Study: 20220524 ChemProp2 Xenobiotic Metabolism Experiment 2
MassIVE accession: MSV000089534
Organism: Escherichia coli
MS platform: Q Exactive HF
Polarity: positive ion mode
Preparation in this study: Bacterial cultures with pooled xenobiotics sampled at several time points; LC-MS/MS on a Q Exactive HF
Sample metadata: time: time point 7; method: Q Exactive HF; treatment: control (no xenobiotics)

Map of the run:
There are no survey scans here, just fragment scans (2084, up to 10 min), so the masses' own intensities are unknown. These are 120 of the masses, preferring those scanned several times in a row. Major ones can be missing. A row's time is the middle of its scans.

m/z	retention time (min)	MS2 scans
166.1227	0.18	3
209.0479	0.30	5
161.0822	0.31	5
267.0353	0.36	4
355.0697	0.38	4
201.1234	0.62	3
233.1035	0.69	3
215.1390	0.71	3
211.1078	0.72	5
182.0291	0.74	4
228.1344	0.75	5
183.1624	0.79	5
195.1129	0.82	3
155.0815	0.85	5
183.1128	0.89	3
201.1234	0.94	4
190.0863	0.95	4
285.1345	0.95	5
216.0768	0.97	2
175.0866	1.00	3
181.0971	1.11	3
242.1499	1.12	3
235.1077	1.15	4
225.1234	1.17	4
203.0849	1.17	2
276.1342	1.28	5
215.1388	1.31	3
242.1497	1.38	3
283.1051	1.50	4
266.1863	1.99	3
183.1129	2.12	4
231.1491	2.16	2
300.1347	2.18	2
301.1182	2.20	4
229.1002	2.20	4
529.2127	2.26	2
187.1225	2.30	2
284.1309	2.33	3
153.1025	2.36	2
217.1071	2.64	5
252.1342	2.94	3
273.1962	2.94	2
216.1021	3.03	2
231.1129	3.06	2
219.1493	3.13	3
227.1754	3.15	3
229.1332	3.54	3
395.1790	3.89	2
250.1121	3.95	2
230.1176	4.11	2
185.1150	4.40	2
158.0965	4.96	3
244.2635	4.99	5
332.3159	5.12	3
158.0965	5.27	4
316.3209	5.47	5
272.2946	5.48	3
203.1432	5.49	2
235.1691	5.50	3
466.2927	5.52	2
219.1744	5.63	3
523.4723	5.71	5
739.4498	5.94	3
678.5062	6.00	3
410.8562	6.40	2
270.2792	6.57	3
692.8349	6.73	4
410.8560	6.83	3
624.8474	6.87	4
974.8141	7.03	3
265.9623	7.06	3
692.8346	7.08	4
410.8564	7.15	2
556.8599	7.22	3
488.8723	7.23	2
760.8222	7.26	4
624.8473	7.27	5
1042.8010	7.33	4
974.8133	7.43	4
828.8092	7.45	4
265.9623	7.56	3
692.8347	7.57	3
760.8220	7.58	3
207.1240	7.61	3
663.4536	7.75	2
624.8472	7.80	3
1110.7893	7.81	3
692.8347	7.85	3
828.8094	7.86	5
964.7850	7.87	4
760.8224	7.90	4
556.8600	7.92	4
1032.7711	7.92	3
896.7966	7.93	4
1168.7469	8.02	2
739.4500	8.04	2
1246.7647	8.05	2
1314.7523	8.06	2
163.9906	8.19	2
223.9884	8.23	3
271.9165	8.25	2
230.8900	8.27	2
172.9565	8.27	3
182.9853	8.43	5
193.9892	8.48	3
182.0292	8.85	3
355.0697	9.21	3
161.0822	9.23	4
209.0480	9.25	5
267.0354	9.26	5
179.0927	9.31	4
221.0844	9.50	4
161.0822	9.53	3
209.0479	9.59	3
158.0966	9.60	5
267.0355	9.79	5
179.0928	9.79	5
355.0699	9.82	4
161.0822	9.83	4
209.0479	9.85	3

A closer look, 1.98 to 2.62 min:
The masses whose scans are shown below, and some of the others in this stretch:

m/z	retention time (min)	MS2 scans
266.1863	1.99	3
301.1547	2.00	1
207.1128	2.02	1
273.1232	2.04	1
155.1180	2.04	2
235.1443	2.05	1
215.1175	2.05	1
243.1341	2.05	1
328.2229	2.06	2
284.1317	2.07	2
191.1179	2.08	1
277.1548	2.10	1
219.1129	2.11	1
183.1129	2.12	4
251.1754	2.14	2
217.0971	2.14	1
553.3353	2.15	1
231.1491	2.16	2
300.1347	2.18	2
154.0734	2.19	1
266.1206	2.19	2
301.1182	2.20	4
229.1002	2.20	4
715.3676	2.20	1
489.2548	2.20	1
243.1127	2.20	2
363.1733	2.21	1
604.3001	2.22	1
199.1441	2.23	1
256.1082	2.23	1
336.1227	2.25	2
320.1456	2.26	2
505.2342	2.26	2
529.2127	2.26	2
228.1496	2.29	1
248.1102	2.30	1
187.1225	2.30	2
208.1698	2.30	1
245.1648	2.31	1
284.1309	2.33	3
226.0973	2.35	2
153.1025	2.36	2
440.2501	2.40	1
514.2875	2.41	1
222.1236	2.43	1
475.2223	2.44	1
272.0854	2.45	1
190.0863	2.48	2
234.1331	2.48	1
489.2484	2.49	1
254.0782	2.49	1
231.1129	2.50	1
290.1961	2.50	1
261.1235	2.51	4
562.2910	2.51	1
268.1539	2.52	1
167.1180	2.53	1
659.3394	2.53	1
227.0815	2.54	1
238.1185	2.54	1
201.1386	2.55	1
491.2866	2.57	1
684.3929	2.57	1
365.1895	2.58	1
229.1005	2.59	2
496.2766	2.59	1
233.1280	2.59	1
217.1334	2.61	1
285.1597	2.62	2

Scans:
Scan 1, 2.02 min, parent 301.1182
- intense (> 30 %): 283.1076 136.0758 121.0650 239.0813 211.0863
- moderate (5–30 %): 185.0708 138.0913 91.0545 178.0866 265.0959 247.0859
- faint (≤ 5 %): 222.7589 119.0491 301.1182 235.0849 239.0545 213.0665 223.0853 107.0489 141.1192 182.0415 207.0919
Ion C16H17N2O4+, likely [M+H]+ of C16H16N2O4; structure open.
Fragment ions:
91.0545 C7H7+
119.0491 C8H7O+
121.0650 C8H9O+
136.0758 C8H10NO+
138.0913 C8H12NO+
178.0866 C10H12NO2+
185.0708 C11H9N2O+
211.0863 C13H11N2O+ (loss of C3H6O3)
239.0813 C14H11N2O2+ (loss of C2H6O2)
283.1076 C16H15N2O3+ (loss of H2O)
301.1182 precursor

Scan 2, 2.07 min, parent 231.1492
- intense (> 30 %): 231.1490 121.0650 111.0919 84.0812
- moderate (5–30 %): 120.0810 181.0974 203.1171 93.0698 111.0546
The ion is C14H19N2O+.
Fragment ions:
84.0812 C5H10N+
93.0698 C7H9+
111.0546 C5H7N2O+
111.0919 C6H11N2+
120.0810 C8H10N+
121.0650 C8H9O+
231.1490 precursor
Ranked candidates for C14H20N2O2 [M+H-H2O]+:
N-[2-(4-hydroxyphenyl)ethyl]piperidine-2-carboxamide, O=C(NCCc1ccc(O)cc1)C1CCCCN1 24%
O=C(NC1CCCc2occc21)C1CCCCN1 7%
not listed 69%

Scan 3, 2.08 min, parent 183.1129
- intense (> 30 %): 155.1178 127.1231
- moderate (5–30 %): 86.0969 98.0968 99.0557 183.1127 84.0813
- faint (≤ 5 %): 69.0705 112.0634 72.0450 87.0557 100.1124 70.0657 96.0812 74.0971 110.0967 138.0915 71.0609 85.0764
The ion is C9H15N2O2+.
Fragment ions:
69.0705 C5H9+
84.0813 C5H10N+ (loss of C4H5NO2)
86.0969 C5H12N+ (loss of C4H3NO2)
98.0968 C6H12N+ (loss of C3H3NO2)
99.0557 C4H7N2O+ (loss of C5H8O)
127.1231 C7H15N2+ (loss of C2O2)
155.1178 C8H15N2O+ (loss of CO)
183.1127 precursor

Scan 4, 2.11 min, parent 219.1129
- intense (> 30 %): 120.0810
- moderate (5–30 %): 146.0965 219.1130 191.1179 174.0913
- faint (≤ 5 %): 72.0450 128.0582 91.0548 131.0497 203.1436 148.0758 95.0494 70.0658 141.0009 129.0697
Level 3: related to the [M+H-H2O]+ ion of Prolylyphenylalanine, O=C(O)C(Cc1ccccc1)N=C(O)C1CCCN1, with -C2H2 (-26.0157 Da). Ion formula C12H15N2O2+. The link is tentative.
Fragment ions:
70.0658 C4H8N+
72.0450 C3H6NO+
120.0810 C8H10N+ (loss of C4H5NO2)
131.0497 C9H7O+ (loss of C3H8N2O)
146.0965 C10H12N+ (loss of C2H3NO2)
191.1179 C11H15N2O+ (loss of CO)
219.1130 precursor

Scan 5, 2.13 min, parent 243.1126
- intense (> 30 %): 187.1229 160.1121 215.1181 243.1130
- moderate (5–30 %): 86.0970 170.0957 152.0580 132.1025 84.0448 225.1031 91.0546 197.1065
The ion is C14H15N2O2+.
Fragment ions:
84.0448 C4H6NO+
91.0546 C7H7+
152.0580 C7H8N2O2+•
160.1121 C11H14N+ (loss of C3HNO2)
170.0957 C12H12N+ (loss of C2H3NO2)
187.1229 C12H15N2+ (loss of C2O2)
215.1181 C13H15N2O+ (loss of CO)
225.1031 C14H13N2O+ (loss of H2O)
243.1130 precursor

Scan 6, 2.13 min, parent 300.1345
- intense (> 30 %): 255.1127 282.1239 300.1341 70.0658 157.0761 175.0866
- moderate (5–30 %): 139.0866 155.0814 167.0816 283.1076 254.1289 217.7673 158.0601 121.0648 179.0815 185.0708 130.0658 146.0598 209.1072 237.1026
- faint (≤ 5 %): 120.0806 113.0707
Ion C16H18N3O3+, likely [M+H]+ of C16H17N3O3; structure open.
Fragment ions:
70.0658 C4H8N+
113.0707 C5H9N2O+
120.0806 C8H10N+
121.0648 C8H9O+
130.0658 C9H8N+
139.0866 C7H11N2O+
146.0598 C9H8NO+
155.0814 C7H11N2O2+
157.0761 C10H9N2+
158.0601 C10H8NO+
167.0816 C8H11N2O2+
175.0866 C10H11N2O+
179.0815 C9H11N2O2+
185.0708 C11H9N2O+
209.1072 C14H13N2+ (loss of C2H5NO3)
237.1026 C15H13N2O+ (loss of CH5NO2)
254.1289 C15H16N3O+ (loss of CH2O2)
255.1127 C15H15N2O2+ (loss of CH3NO)
282.1239 C16H16N3O2+ (loss of H2O)
283.1076 C16H15N2O3+ (loss of NH3)
300.1341 precursor
Ranked candidates for C16H17N3O3 [M+H]+:
O=C1C2CC3(O)c4ccccc4NC3N2C(=O)C2CCCN12 50%
O=C1C(CC23OC2Nc2ccccc23)N=C(O)C2CCCN12 (in silico) 4%
not listed 46%

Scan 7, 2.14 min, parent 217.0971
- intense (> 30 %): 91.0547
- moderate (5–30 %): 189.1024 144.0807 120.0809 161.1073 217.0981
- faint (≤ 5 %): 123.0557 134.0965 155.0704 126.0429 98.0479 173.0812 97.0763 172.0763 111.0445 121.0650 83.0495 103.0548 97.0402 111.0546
The ion is C12H13N2O2+.
Fragment ions:
91.0547 C7H7+
120.0809 C8H10N+ (loss of C4H3NO2)
144.0807 C10H10N+ (loss of C2H3NO2)
161.1073 C10H13N2+ (loss of C2O2)
189.1024 C11H13N2O+ (loss of CO)
217.0981 precursor

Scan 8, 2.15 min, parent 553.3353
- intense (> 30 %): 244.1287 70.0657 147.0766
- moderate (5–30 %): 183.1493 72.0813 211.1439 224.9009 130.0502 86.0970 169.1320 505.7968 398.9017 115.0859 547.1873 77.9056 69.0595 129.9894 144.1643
Tentatively CC(C)CC(N)C(=O)N1CCCC1C(=O)NC(C(=O)N1CCCC1C(=O)NC(CCC(N)=O)C(=O)O)C(C)C or a related isomer (C26H44N6O7, [M+H]+).
Fragment ions:
70.0657 C4H8N+
72.0813 C4H10N+
86.0970 C5H12N+
115.0859 C5H11N2O+
130.0502 C5H8NO3+
147.0766 C5H11N2O3+
183.1493 C10H19N2O+
211.1439 C11H19N2O2+
244.1287 C10H18N3O4+

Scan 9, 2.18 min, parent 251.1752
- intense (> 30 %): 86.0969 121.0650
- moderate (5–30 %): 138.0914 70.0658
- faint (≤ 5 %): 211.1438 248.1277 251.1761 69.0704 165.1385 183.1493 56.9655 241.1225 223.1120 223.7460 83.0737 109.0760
Ion C14H23N2O2+, likely [M+H]+ of C14H22N2O2; structure open. Class: Carboxylic acids and derivatives.
Fragment ions:
70.0658 C4H8N+
86.0969 C5H12N+
121.0650 C8H9O+
138.0914 C8H12NO+
211.1438 C11H19N2O2+ (loss of C3H4)
251.1761 precursor

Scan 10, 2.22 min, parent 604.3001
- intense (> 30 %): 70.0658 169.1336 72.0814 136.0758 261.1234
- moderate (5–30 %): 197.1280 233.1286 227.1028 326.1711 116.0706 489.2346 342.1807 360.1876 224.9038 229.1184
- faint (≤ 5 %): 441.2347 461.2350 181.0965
Likely beta-casochemotide-1, CC(C)C(NC(=O)C1CCCN1C(=O)C(N)Cc1ccc(O)cc1)C(=O)NC(CCC(=O)O)C(=O)N1CCCC1C(=O)O or a close isomer (C29H41N5O9, [M+H]+).
Fragment ions:
70.0658 C4H8N+
72.0814 C4H10N+
116.0706 C5H10NO2+
136.0758 C8H10NO+
169.1336 C9H17N2O+
197.1280 C10H17N2O2+
227.1028 C10H15N2O4+
229.1184 C10H17N2O4+
233.1286 C13H17N2O2+
261.1234 C14H17N2O3+
326.1711 C15H24N3O5+
342.1807 C19H24N3O3+
360.1876 C14H26N5O6+
441.2347 C20H33N4O7+
489.2346 C24H33N4O7+

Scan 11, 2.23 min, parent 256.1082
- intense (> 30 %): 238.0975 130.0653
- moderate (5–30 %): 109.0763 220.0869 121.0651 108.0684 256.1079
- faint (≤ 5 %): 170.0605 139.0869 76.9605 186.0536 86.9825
Ion C14H14N3O2+, likely [M+H]+ of C14H13N3O2; structure open.
Fragment ions:
108.0684 C6H8N2+•
109.0763 C6H9N2+
121.0651 C8H9O+
130.0653 C9H8N+
170.0605 C11H8NO+ (loss of C3H6N2O)
220.0869 C14H10N3+ (loss of 2 H2O)
238.0975 C14H12N3O+ (loss of H2O)
256.1079 precursor

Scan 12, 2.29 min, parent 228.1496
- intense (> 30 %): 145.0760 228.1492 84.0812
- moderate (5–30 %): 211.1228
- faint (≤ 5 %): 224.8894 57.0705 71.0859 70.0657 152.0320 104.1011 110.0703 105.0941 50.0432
Ion C14H18N3+, likely [M+H]+ of C14H17N3; structure open.
Fragment ions:
84.0812 C5H10N+
145.0760 C9H9N2+ (loss of C5H9N)
211.1228 C14H15N2+ (loss of NH3)
228.1492 precursor

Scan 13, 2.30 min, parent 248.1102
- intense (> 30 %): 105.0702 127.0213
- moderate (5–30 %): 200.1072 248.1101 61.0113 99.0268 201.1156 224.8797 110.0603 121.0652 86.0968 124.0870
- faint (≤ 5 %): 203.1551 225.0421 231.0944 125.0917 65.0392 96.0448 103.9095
Ion C14H18NOS+, likely [M+H]+ of C14H17NOS; structure open. Class: Benzene and substituted derivatives.
Fragment ions:
61.0113 C2H5S+
86.0968 C5H12N+
99.0268 C5H7S+
105.0702 C8H9+
110.0603 C6H8NO+
121.0652 C8H9O+
127.0213 C6H7OS+
200.1072 C13H14NO+ (loss of CH4S)
248.1101 precursor
Ranked candidates for C14H17NOS [M+H]+:
CSC=CC=CC(=O)NCCc1ccccc1 (in silico) 13%
not listed 87%

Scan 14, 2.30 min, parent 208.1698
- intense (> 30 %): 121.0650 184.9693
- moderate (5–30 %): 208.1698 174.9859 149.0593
The ion is C13H22NO+.
Fragment ions:
121.0650 C8H9O+ (loss of C5H13N)
208.1698 precursor

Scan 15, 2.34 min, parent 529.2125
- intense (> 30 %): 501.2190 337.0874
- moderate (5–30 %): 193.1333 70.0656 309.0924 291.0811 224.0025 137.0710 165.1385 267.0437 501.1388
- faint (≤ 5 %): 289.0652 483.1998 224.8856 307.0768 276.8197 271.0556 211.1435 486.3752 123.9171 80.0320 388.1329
Neutral losses: CO to 501.2190. By mass alone: 165.1385 C10H17N2+, 137.0710 C7H9N2O+, 70.0656 C4H8N+.

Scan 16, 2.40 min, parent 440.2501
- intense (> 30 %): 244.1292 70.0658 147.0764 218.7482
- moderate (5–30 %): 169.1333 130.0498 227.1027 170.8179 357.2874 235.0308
Ion C20H34N5O6+, likely [M+H]+ of C20H33N5O6; structure open.
Fragment ions:
70.0658 C4H8N+
130.0498 C5H8NO3+
147.0764 C5H11N2O3+
169.1333 C9H17N2O+
227.1027 C10H15N2O4+
244.1292 C10H18N3O4+
Ranked candidates for C20H33N5O6 [M+H]+:
CC(C)C(NC(=O)C1CCCN1)C(=O)N1CCCC1C(=O)NC(CCC(N)=O)C(=O)O (in silico) 22%
not listed 78%

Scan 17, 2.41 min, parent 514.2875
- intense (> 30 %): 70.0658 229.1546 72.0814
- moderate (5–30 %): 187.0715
The ion is C23H40N5O8+.
Fragment ions:
70.0658 C4H8N+
72.0814 C4H10N+
187.0715 C7H11N2O4+
229.1546 C11H21N2O3+

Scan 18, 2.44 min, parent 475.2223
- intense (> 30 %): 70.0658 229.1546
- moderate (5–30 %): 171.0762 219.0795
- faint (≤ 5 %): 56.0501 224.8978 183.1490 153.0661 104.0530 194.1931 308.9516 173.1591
The ion is C20H35N4O7S+.
Fragment ions:
56.0501 C3H6N+
70.0658 C4H8N+
171.0762 C7H11N2O3+
219.0795 C8H15N2O3S+
229.1546 C11H21N2O3+

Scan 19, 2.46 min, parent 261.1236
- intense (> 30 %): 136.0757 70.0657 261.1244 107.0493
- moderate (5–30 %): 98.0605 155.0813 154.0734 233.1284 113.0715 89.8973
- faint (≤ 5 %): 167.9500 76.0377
cyclo(tyrosyl-prolyl), C14H16N2O3, [M+H]+, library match (level 2). SMILES O=C1C(Cc2ccc(O)cc2)N=C(O)C2CCCN12.
Fragment ions:
70.0657 C4H8N+ pyrrolinium (proline/pyrrolidine immonium)
98.0605 C5H8NO+
107.0493 C7H7O+ hydroxybenzyl
113.0715 C5H9N2O+
136.0757 C8H10NO+ tyrosine immonium
154.0734 C7H10N2O2+•
155.0813 C7H11N2O2+
233.1284 C13H17N2O2+ (loss of CO)
261.1244 precursor

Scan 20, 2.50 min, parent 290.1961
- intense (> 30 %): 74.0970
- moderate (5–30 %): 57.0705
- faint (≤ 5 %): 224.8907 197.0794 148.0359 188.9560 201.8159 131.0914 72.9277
The ion is C14H28NO5+.
Fragment ions:
57.0705 C4H9+
74.0970 C4H12N+

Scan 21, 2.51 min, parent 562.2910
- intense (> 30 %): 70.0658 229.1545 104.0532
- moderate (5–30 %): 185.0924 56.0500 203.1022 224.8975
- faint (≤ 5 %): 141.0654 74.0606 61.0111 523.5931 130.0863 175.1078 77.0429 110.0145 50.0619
Ion C24H44N5O8S+, likely [M+H]+ of C24H43N5O8S; structure open.
Fragment ions:
56.0500 C3H6N+
61.0111 C2H5S+
70.0658 C4H8N+
74.0606 C3H8NO+
104.0532 C4H10NS+
141.0654 C6H9N2O2+
185.0924 C8H13N2O3+
203.1022 C8H15N2O4+
229.1545 C11H21N2O3+
Ranked candidates for C24H43N5O8S [M+H]+:
CSCCC(NC(=O)C(NC(=O)C(N)C(C)O)C(C)O)C(=O)N1CCCC1C(=O)NC(CC(C)C)C(=O)O (in silico) 7%
CCC(C)C(NC(=O)C1CCCN1C(=O)C(CCSC)NC(=O)C(NC(=O)C(N)C(C)O)C(C)O)C(=O)O (in silico) 5%
not listed 88%

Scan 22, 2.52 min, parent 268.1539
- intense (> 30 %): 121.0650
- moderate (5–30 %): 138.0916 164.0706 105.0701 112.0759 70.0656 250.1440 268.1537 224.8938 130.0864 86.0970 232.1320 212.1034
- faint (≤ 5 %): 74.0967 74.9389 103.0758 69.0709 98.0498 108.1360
Ion C14H22NO4+, likely [M+H]+ of C14H21NO4; structure open.
Fragment ions:
69.0709 C5H9+
70.0656 C4H8N+
74.0967 C4H12N+
86.0970 C5H12N+
103.0758 C5H11O2+
105.0701 C8H9+
112.0759 C6H10NO+
121.0650 C8H9O+
130.0864 C6H12NO2+
138.0916 C8H12NO+
164.0706 C9H10NO2+
250.1440 C14H20NO3+ (loss of H2O)
268.1537 precursor
Ranked candidates for C14H21NO4 [M+H]+:
CC(C)(CO)C(O)C(=O)NCCc1ccc(O)cc1 (in silico) 22%
not listed 78%

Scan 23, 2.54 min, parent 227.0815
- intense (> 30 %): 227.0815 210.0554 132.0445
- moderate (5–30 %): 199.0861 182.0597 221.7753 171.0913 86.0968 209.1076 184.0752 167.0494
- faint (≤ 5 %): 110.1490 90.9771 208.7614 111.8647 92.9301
The ion is C13H11N2O2+.
Fragment ions:
132.0445 C8H6NO+ (loss of C5H5NO)
167.0494 C12H7O+ (loss of CH4N2O)
171.0913 C11H11N2+ (loss of C2O2)
182.0597 C12H8NO+ (loss of CH3NO)
184.0752 C12H10NO+ (loss of HNCO)
199.0861 C12H11N2O+ (loss of CO)
210.0554 C13H8NO2+ (loss of NH3)
227.0815 precursor

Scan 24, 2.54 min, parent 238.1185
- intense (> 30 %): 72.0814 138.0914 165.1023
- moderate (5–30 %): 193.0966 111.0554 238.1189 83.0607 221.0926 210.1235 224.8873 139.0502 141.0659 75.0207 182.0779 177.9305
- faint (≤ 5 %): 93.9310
Ion C11H16N3O3+, likely [M+H]+ of C11H15N3O3; structure open.
Fragment ions:
72.0814 C4H10N+
83.0607 C4H7N2+
111.0554 C5H7N2O+
138.0914 C8H12NO+
139.0502 C6H7N2O2+ (loss of C5H9NO)
141.0659 C6H9N2O2+ (loss of C5H7NO)
165.1023 C9H13N2O+ (loss of C2H3NO2)
193.0966 C10H13N2O2+ (loss of CH3NO)
210.1235 C10H16N3O2+ (loss of CO)
221.0926 C11H13N2O3+ (loss of NH3)
238.1189 precursor

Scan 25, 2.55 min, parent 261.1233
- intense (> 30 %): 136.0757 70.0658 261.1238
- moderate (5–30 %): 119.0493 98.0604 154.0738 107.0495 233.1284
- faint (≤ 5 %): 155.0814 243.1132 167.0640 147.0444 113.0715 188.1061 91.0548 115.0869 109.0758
[M+H]+, C14H16N2O3, O=C1C(Cc2ccc(O)cc2)N=C(O)C2CCCN12, cyclo(tyrosyl-prolyl) [level 2].
Fragment ions:
70.0658 C4H8N+ pyrrolinium (proline/pyrrolidine immonium)
98.0604 C5H8NO+
107.0495 C7H7O+ hydroxybenzyl
113.0715 C5H9N2O+
119.0493 C8H7O+
136.0757 C8H10NO+ tyrosine immonium
147.0444 C9H7O2+
155.0814 C7H11N2O2+
233.1284 C13H17N2O2+ (loss of CO)
261.1238 precursor

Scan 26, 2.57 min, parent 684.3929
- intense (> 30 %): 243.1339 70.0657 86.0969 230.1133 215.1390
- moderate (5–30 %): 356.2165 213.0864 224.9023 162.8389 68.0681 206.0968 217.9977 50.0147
The ion is C31H54N7O10+.
Fragment ions:
70.0657 C4H8N+
86.0969 C5H12N+
206.0968 C15H12N+
213.0864 C9H13N2O4+
215.1390 C10H19N2O3+
230.1133 C9H16N3O4+
243.1339 C11H19N2O4+

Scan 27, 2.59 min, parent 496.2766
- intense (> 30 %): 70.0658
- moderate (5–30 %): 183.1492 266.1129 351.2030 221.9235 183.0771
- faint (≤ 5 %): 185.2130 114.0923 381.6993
Ion C23H38N5O7+, likely [M+H]+ of C23H37N5O7; structure open.
Fragment ions:
70.0658 C4H8N+
183.0771 C8H11N2O3+
183.1492 C10H19N2O+
266.1129 C12H16N3O4+
351.2030 C17H27N4O4+
Ranked candidates for C23H37N5O7 [M+H]+:
CCC(C)C(NC(=O)C1CCCN1C(=O)CNC(=O)C1CCC(=O)N1)C(=O)NC(C(=O)O)C(C)C (in silico) 8%
CC(C)CC(NC(=O)C1CCCN1C(=O)CNC(=O)C1CCC(=O)N1)C(=O)NC(C(=O)O)C(C)C (in silico) 6%
not listed 86%

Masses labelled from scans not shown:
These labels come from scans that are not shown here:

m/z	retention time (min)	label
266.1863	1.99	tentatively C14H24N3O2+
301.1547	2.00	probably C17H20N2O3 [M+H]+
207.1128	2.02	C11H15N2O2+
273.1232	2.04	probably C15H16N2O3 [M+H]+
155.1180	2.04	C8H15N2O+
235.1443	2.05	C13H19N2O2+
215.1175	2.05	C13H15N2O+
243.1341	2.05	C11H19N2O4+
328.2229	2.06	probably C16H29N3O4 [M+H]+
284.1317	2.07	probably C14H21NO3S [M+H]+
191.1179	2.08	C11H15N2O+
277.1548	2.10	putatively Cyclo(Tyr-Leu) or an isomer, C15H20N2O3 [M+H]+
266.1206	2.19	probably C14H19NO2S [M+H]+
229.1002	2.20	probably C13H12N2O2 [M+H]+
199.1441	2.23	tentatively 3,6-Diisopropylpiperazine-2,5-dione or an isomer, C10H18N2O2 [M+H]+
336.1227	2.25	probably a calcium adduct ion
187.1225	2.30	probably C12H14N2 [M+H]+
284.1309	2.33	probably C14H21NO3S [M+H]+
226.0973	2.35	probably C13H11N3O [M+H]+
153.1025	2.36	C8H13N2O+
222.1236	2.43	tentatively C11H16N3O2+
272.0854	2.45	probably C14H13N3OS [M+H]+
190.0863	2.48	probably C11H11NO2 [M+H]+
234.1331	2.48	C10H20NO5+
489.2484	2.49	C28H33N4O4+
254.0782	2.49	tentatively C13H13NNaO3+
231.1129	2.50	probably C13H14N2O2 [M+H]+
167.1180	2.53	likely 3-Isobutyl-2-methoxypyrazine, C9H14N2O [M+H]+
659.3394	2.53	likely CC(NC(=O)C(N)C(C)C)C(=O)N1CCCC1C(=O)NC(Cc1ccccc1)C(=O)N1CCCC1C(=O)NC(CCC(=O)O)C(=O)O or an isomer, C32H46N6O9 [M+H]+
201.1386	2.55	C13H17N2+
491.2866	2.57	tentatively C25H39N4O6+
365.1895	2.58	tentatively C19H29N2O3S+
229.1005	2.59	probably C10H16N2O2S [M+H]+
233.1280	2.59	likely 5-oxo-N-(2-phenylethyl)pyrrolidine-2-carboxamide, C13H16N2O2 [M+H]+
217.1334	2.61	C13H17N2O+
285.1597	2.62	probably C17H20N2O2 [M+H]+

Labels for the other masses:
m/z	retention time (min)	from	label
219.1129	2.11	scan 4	C12H15N2O2+
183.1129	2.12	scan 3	C9H15N2O2+
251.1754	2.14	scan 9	probably C14H22N2O2 [M+H]+
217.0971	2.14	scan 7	C12H13N2O2+
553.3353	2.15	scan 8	tentatively CC(C)CC(N)C(=O)N1CCCC1C(=O)NC(C(=O)N1CCCC1C(=O)NC(CCC(N)=O)C(=O)O)C(C)C or an isomer, C26H44N6O7 [M+H]+
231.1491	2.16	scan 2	C14H19N2O+
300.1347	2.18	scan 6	probably C16H17N3O3 [M+H]+
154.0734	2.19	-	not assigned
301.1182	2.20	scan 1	probably C16H16N2O4 [M+H]+
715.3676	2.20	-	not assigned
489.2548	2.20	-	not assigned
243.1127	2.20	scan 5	C14H15N2O2+
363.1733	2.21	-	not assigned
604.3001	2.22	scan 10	likely beta-casochemotide-1 or an isomer, C29H41N5O9 [M+H]+
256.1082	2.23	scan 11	probably C14H13N3O2 [M+H]+
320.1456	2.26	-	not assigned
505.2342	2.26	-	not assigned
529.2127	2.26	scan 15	not assigned
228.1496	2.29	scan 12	probably C14H17N3 [M+H]+
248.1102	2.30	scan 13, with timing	probably [M+H-2H2O]+ of the molecule that gives 284.1309 (C14H21NO3S)
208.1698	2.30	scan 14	C13H22NO+
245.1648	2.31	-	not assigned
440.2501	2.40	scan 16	probably C20H33N5O6 [M+H]+
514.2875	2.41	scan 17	C23H40N5O8+
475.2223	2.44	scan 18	C20H35N4O7S+
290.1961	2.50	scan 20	C14H28NO5+
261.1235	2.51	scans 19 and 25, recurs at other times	putatively cyclo(tyrosyl-prolyl), C14H16N2O3 [M+H]+ (perhaps background, or a peak's tail)
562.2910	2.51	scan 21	probably C24H43N5O8S [M+H]+
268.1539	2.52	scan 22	probably C14H21NO4 [M+H]+
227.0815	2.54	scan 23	C13H11N2O2+
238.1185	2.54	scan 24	probably C11H15N3O3 [M+H]+
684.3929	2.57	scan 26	C31H54N7O10+
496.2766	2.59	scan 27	probably C23H37N5O7 [M+H]+

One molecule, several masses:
- At 2.33 min, 2 masses probably come from one molecule, C14H21NO3S: 284.1309 [M+H]+ and 248.1102 [M+H-2H2O]+.